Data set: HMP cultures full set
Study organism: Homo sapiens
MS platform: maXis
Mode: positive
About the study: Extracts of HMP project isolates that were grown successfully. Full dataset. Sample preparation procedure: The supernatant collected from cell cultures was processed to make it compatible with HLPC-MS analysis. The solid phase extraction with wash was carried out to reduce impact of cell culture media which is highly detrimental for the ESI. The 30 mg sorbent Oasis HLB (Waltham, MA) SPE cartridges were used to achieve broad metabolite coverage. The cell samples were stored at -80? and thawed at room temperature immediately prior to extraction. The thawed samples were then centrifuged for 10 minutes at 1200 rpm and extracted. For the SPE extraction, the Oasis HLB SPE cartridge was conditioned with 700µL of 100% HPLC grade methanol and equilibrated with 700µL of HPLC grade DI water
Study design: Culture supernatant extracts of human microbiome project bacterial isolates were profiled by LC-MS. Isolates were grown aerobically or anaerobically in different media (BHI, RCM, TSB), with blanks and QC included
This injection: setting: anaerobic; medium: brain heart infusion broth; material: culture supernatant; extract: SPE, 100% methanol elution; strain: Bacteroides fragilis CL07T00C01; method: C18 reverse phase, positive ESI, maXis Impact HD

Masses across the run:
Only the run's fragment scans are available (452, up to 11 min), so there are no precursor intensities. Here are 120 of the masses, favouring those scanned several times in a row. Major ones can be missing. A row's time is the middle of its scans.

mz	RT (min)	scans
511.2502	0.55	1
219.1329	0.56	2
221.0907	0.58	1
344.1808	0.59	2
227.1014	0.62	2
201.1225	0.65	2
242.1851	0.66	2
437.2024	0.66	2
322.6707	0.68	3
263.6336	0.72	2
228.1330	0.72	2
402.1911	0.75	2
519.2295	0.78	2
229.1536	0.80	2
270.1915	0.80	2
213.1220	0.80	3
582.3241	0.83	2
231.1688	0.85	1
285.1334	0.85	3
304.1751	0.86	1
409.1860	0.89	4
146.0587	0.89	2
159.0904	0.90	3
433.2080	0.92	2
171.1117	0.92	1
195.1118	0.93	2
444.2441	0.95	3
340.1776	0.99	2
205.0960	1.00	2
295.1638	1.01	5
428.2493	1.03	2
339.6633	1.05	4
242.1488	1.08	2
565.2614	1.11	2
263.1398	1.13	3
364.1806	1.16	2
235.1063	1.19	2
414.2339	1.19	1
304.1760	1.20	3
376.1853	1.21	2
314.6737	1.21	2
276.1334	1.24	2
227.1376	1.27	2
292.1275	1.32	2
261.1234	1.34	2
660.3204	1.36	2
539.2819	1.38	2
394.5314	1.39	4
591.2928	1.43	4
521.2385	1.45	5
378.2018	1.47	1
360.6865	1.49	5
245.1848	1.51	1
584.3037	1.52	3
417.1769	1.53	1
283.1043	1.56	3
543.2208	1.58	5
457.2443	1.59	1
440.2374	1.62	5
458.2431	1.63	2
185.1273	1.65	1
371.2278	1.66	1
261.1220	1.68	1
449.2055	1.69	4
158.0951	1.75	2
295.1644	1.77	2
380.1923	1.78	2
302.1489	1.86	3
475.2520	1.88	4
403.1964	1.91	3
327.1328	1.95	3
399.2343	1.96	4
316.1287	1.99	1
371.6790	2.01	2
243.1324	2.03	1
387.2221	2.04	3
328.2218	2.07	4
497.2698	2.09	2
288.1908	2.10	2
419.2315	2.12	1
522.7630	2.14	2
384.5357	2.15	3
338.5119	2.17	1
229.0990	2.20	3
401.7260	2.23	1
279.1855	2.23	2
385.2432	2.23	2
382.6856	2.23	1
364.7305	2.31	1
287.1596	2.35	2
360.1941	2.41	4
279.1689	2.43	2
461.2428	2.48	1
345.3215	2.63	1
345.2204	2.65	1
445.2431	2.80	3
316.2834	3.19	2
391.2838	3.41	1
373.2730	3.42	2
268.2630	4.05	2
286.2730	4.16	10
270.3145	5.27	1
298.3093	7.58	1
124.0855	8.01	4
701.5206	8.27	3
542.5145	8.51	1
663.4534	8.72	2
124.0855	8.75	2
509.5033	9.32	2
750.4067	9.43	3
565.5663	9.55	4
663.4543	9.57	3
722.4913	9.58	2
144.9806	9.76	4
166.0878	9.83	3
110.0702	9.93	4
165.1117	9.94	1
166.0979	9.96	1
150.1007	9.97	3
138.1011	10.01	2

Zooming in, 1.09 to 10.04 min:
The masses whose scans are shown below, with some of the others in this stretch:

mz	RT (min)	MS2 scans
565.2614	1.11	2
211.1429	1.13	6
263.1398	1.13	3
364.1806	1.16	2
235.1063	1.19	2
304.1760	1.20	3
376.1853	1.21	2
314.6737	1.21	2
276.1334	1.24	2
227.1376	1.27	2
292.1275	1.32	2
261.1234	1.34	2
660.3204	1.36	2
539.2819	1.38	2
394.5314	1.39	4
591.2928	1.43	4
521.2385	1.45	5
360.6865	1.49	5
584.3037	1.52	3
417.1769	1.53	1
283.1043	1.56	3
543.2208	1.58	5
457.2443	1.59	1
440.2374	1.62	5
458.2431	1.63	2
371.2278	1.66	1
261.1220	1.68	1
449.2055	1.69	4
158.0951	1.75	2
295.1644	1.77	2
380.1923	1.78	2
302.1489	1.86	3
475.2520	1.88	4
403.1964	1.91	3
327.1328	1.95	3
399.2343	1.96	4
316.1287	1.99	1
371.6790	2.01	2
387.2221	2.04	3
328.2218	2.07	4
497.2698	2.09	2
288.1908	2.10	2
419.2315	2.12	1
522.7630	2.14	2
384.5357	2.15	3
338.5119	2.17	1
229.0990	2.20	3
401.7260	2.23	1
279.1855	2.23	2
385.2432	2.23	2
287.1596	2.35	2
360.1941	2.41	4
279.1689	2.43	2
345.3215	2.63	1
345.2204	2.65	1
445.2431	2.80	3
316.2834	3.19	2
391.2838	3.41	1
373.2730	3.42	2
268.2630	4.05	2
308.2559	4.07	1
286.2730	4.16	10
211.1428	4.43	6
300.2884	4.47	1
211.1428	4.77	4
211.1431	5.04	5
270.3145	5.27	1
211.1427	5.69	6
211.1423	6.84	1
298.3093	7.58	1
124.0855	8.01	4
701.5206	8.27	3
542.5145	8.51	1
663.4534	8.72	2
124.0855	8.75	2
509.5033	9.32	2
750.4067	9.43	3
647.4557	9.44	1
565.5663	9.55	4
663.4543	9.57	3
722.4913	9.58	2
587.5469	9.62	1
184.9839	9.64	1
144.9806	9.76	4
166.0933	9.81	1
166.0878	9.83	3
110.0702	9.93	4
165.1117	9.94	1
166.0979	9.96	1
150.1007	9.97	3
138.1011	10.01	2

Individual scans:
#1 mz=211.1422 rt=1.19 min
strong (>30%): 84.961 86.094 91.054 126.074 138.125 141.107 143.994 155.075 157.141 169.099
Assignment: Unassigned.

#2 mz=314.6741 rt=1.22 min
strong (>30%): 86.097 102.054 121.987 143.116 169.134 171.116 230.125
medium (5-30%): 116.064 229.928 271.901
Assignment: Small ions: 102.054 C4H8NO2+, 86.097 C5H12N+. Commonly read as 86.097 (leucine or isoleucine immonium), though other structures fit.

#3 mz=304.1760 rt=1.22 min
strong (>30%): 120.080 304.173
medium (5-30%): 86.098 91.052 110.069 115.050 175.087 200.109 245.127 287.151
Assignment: Not annotated.

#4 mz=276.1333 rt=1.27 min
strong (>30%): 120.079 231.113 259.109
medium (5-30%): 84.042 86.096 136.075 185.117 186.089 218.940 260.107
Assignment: Best ion formula, uncertain: C14H18N3O3+. Confidence 0.59.
Fragment ions:
  86.096 = C5H12N+
  136.075 = C8H10NO+
  231.113 = C13H15N2O2+
  259.109 = C14H15N2O3+

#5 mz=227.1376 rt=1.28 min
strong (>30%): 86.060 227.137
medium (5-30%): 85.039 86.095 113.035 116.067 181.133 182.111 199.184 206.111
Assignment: Best ion formula, uncertain: C11H19N2O3+. This scan alone may not settle the call.

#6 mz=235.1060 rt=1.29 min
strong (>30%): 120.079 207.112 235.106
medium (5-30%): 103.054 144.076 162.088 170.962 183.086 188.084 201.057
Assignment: Tentatively CYCLO(-PHE-SER), O=C1NC(Cc2ccccc2)C(=O)NC1CO or a related isomer (C12H14N2O3, [M+H]+). Confidence 0.63. Likely class: Carboxylic acids and derivatives. This scan alone may not settle the call.
Fragment ions:
  103.054 = C8H7+
  207.112 = C11H15N2O2+
  235.106 = precursor

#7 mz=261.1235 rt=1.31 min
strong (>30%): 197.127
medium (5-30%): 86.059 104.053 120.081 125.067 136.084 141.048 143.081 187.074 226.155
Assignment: Likely formula C14H16N2O3 ([M+H]+, ion C14H17N2O3+).

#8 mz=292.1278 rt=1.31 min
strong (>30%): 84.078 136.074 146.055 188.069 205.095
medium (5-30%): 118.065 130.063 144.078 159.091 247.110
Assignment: Tentatively NC(CO)C(=O)NC(Cc1c[nH]c2ccccc12)C(=O)O or a related isomer (C14H17N3O4, [M+H]+). Confidence 0.69. Likely class: Carboxylic acids and derivatives.
Fragment ions:
  118.065 = C8H8N+
  136.074 = C8H10NO+
  146.055 = C4H8N3O3+
  159.091 = C10H11N2+
  188.069 = C11H10NO2+
  205.095 = C11H13N2O2+

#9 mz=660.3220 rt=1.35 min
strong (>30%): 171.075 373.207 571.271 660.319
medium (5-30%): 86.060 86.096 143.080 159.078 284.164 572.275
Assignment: Best ion formula, uncertain: C27H46N7O12+. Confidence 0.52.
Fragment ions:
  86.060 = C4H8NO+
  86.096 = C5H12N+
  159.078 = C9H9N3+•
  284.164 = C18H22NO2+
  571.271 = C24H39N6O10+
  660.319 = precursor

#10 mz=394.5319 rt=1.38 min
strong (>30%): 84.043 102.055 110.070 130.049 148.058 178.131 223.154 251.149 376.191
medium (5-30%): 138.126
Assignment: Small ions: 102.055 C4H8NO2+.

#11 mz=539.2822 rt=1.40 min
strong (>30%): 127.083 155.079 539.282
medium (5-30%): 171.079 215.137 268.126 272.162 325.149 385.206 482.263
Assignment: Likely formula C24H38N6O8 ([M+H]+, ion C24H39N6O8+). Confidence 0.95. Likely class: Polypeptides.
Structure candidates for C24H38N6O8 [M+H]+, most likely first:
  CC(C)C(NC(=O)C1CCCN1C(=O)CNC(=O)C1CC(O)CN1C(=O)C1CCCN1C(=O)CN)C(=O)O (in silico) 0.21
  none of these 0.79
Fragment ions:
  155.079 = C5H9N5O+•
  171.079 = C10H9N3+•
  215.137 = C10H19N2O3+
  325.149 = C14H21N4O5+
  385.206 = C17H29N4O6+
  482.263 = C22H36N5O7+
  539.282 = precursor

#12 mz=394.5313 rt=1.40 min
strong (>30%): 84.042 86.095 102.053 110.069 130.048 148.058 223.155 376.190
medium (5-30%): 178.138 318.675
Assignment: Small ions: 86.095 C5H12N+. Commonly read as 86.095 (leucine or isoleucine immonium), though other structures fit.

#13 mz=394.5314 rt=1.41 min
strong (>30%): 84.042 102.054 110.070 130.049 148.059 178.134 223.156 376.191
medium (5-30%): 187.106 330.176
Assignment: Small ions: 102.054 C4H8NO2+.

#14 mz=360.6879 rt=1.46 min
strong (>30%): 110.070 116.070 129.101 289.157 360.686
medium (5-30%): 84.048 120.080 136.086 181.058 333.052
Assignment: Small ions: 116.070 C5H10NO2+.

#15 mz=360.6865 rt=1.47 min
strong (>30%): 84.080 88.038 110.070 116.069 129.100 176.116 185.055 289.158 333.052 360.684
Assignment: Small ions: 116.069 C5H10NO2+, 88.038 C3H6NO2+, 84.080 C5H10N+. Commonly read as 84.080 (lysine or pipecolate immonium), though other structures fit.

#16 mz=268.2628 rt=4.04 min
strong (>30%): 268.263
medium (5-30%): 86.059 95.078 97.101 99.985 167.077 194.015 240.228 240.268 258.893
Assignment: The ion is C17H34NO+. This scan alone may not settle the call.

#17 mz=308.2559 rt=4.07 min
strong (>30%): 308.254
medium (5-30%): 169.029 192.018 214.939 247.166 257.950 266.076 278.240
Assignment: The ion is C17H35NNaO2+. This ion alone may not settle the call.

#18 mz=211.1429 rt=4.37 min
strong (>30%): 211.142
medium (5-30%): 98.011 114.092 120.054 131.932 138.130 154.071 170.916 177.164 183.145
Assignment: Best ion formula, uncertain: C11H19N2O2+.

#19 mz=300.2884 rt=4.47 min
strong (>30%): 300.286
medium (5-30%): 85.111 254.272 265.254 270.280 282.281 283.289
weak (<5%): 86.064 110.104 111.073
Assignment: The ion is C18H38NO2+. This scan alone may not settle the call.

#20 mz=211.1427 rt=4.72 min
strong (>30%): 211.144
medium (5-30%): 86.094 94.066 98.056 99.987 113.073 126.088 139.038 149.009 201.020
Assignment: The ion is C11H19N2O2+. This scan alone may not settle the call.

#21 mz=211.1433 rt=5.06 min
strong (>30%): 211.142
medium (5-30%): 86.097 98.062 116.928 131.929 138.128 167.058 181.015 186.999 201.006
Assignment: Likely formula C11H18N2O2 ([M+H]+, ion C11H19N2O2+).

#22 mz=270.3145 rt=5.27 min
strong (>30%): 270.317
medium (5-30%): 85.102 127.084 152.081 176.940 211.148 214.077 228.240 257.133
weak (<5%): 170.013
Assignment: Best ion formula, uncertain: C18H40N+.

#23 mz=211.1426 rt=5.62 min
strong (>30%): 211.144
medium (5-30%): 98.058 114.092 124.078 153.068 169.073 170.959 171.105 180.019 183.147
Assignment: The ion is C11H19N2O2+. This scan alone may not settle the call.

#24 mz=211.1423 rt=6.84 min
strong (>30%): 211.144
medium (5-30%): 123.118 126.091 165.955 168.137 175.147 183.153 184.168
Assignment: The ion is C11H19N2O2+. This scan alone may not settle the call.

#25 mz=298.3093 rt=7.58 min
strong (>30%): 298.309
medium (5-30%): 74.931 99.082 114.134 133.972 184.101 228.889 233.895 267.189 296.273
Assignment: The ion is C19H40NO+. This scan alone may not settle the call.

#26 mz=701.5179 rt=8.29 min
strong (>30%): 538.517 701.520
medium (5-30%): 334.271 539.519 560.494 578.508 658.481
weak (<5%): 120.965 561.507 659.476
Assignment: A weak lead: PE-Cer 34:0;O3, C36H75N2O7P, [M+Na]+. This ion alone may not settle the call. Confidence 0.55.
Fragment ions:
  538.517 = C34H68NO3+
  578.508 = C34H69NNaO4+
  658.481 = C34H70NNaO7P+
  659.476 = C33H69N2NaO7P+
  701.520 = precursor

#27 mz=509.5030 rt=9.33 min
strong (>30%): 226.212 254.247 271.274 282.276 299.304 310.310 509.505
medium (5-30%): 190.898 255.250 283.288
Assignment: Best ion formula, uncertain: C32H65N2O2+. This scan alone may not settle the call. Confidence 0.79.
Fragment ions:
  254.247 = C16H32NO+
  271.274 = C16H35N2O+
  299.304 = C18H39N2O+
  310.310 = C20H40NO+
  509.505 = precursor

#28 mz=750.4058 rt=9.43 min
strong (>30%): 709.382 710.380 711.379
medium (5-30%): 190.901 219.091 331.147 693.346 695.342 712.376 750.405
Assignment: Tentative formulas, best first: C39H60NO13+, score 0.14.

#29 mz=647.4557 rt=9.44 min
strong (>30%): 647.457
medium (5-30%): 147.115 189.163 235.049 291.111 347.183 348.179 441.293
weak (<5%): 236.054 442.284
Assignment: Best ion formula, uncertain: C42H64O3P+. This scan alone may not settle the call.

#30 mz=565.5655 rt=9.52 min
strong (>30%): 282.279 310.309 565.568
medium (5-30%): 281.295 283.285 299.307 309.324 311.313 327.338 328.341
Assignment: [M+H]+ of C36H72N2O2; probably N-[2-(hexadecanoylamino)ethyl]octadecanamide, CCCCCCCCCCCCCCCCCC(=O)NCCNC(=O)CCCCCCCCCCCCCCC or a near isomer. Confidence 0.72.
Fragment ions:
  281.295 = C18H37N2+
  282.279 = C18H36NO+
  299.307 = C18H39N2O+
  309.324 = C20H41N2+
  310.309 = C20H40NO+
  327.338 = C20H43N2O+
  565.568 = precursor

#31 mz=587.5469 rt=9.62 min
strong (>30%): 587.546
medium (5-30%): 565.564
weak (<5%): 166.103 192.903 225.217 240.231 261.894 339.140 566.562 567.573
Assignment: Elutes with scan 30, and the two masses fit one molecule, C36H72N2O2, as [M+H]+ there and [M+Na]+ here. That would make the ion C36H72N2NaO2+.

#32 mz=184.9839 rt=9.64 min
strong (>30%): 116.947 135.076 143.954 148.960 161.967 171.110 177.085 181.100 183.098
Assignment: Likely inorganic or metal-containing ion. This scan alone may not settle the call. Confidence 0.68.

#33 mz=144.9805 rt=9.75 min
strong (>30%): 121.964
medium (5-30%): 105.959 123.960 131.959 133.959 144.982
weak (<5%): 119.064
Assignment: Best ion formula, uncertain: C2H7ClO3P+. This scan alone may not settle the call. Much of the strong signal is not assigned to this ion.

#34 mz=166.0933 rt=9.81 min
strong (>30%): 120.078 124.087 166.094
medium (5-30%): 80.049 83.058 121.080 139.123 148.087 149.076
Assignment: Unassigned.

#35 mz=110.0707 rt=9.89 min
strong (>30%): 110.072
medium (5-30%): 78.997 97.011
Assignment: The ion is C5H8N3+. This scan alone may not settle the call.

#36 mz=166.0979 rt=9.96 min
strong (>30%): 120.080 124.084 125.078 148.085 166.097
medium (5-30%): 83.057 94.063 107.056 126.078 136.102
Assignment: Best ion formula, uncertain: C8H12N3O+.

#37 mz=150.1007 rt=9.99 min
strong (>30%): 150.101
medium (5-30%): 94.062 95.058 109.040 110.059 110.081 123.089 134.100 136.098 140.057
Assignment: Mass differences fit HCN to 123.089.

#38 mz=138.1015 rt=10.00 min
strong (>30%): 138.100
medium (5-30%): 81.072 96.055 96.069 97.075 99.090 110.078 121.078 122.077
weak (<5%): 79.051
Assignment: Mass differences fit C3H6 to 96.055. Small ions: 97.075 C5H9N2+.

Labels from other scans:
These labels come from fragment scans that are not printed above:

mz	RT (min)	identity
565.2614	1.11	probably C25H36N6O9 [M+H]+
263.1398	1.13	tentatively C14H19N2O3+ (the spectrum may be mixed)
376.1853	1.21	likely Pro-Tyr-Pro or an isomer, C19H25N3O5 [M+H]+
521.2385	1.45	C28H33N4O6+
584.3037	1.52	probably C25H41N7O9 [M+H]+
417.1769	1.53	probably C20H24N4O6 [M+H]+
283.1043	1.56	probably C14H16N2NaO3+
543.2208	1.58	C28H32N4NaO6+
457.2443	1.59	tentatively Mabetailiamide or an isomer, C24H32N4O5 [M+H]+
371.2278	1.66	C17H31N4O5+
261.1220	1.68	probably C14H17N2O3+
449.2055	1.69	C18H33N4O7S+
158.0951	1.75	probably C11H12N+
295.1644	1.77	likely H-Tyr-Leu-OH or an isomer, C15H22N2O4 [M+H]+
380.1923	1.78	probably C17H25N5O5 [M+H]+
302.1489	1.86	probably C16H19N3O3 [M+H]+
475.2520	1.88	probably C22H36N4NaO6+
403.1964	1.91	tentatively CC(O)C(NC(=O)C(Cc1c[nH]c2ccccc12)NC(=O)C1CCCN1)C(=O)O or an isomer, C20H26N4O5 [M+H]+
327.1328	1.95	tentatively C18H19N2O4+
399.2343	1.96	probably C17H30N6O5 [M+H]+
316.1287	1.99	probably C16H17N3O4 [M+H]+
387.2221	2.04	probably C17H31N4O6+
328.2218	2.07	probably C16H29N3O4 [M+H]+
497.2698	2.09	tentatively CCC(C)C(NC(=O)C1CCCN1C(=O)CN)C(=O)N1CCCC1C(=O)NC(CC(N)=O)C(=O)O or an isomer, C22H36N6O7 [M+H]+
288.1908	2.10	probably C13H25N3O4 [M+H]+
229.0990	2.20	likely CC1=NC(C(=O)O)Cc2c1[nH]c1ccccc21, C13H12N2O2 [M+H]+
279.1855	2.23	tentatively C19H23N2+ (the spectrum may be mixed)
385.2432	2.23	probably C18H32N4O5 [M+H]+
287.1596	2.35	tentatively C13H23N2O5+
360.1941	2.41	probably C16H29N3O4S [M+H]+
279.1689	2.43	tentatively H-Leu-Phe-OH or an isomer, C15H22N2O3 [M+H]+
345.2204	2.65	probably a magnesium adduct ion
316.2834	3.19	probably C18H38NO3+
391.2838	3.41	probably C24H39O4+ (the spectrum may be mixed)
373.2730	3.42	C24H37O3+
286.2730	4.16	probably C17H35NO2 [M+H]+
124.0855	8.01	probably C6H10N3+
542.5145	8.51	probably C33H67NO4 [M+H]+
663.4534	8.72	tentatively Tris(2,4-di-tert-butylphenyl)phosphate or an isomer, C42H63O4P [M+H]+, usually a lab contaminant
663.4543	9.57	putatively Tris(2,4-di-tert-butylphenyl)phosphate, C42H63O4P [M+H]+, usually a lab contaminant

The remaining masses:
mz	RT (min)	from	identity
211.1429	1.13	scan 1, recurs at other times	no label (perhaps background, or a peak's tail)
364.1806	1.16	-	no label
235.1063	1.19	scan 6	tentatively CYCLO(-PHE-SER) or an isomer, C12H14N2O3 [M+H]+
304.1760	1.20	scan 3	no label
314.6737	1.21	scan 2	no label
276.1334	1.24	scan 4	tentatively C14H18N3O3+
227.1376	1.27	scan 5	tentatively C11H19N2O3+
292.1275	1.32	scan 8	tentatively NC(CO)C(=O)NC(Cc1c[nH]c2ccccc12)C(=O)O or an isomer, C14H17N3O4 [M+H]+
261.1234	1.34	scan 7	probably C14H16N2O3 [M+H]+
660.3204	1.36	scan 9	tentatively C27H46N7O12+
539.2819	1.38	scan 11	probably C24H38N6O8 [M+H]+
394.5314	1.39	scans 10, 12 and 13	no label
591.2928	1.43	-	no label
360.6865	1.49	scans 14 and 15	no label
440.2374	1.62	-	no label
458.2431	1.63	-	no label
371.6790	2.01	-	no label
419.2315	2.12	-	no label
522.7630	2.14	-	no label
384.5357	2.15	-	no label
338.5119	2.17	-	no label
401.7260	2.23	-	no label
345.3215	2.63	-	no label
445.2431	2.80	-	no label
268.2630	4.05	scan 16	probably C17H34NO+
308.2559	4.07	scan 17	probably C17H35NNaO2+
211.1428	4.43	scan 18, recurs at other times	tentatively C11H19N2O2+ (perhaps background, or a peak's tail)
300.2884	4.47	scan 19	probably C18H38NO2+
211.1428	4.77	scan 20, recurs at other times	probably C11H19N2O2+ (perhaps background, or a peak's tail)
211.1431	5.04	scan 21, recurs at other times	probably C11H18N2O2 [M+H]+ (perhaps background, or a peak's tail)
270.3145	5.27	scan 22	tentatively C18H40N+
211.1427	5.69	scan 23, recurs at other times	probably C11H19N2O2+ (perhaps background, or a peak's tail)
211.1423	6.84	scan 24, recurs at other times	probably C11H19N2O2+ (perhaps background, or a peak's tail)
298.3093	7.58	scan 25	probably C19H40NO+
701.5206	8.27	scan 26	tentatively PE-Cer 34:0;O3, C36H75N2O7P [M+Na]+
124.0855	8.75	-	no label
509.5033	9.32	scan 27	tentatively C32H65N2O2+
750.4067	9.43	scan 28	no label
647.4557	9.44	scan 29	tentatively C42H64O3P+
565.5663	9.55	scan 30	likely N-[2-(hexadecanoylamino)ethyl]octadecanamide or an isomer, C36H72N2O2 [M+H]+, usually a lab contaminant
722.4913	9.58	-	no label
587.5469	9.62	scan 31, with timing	probably [M+Na]+ of the molecule that gives 565.5663 (likely N-[2-(hexadecanoylamino)ethyl]octadecanamide or an isomer), usually a lab contaminant
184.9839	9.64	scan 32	probably an inorganic or metal-containing ion
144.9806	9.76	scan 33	tentatively C2H7ClO3P+ (the spectrum may be mixed)
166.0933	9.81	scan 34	no label
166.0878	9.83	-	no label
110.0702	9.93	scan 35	probably C5H8N3+
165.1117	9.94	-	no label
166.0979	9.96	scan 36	tentatively C8H12N3O+
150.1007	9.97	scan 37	no label
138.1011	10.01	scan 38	no label

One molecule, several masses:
- At 9.55 min, 2 masses probably come from one molecule, likely N-[2-(hexadecanoylamino)ethyl]octadecanamide or an isomer (C36H72N2O2), usually a lab contaminant: 565.5663 [M+H]+ and 587.5469 [M+Na]+.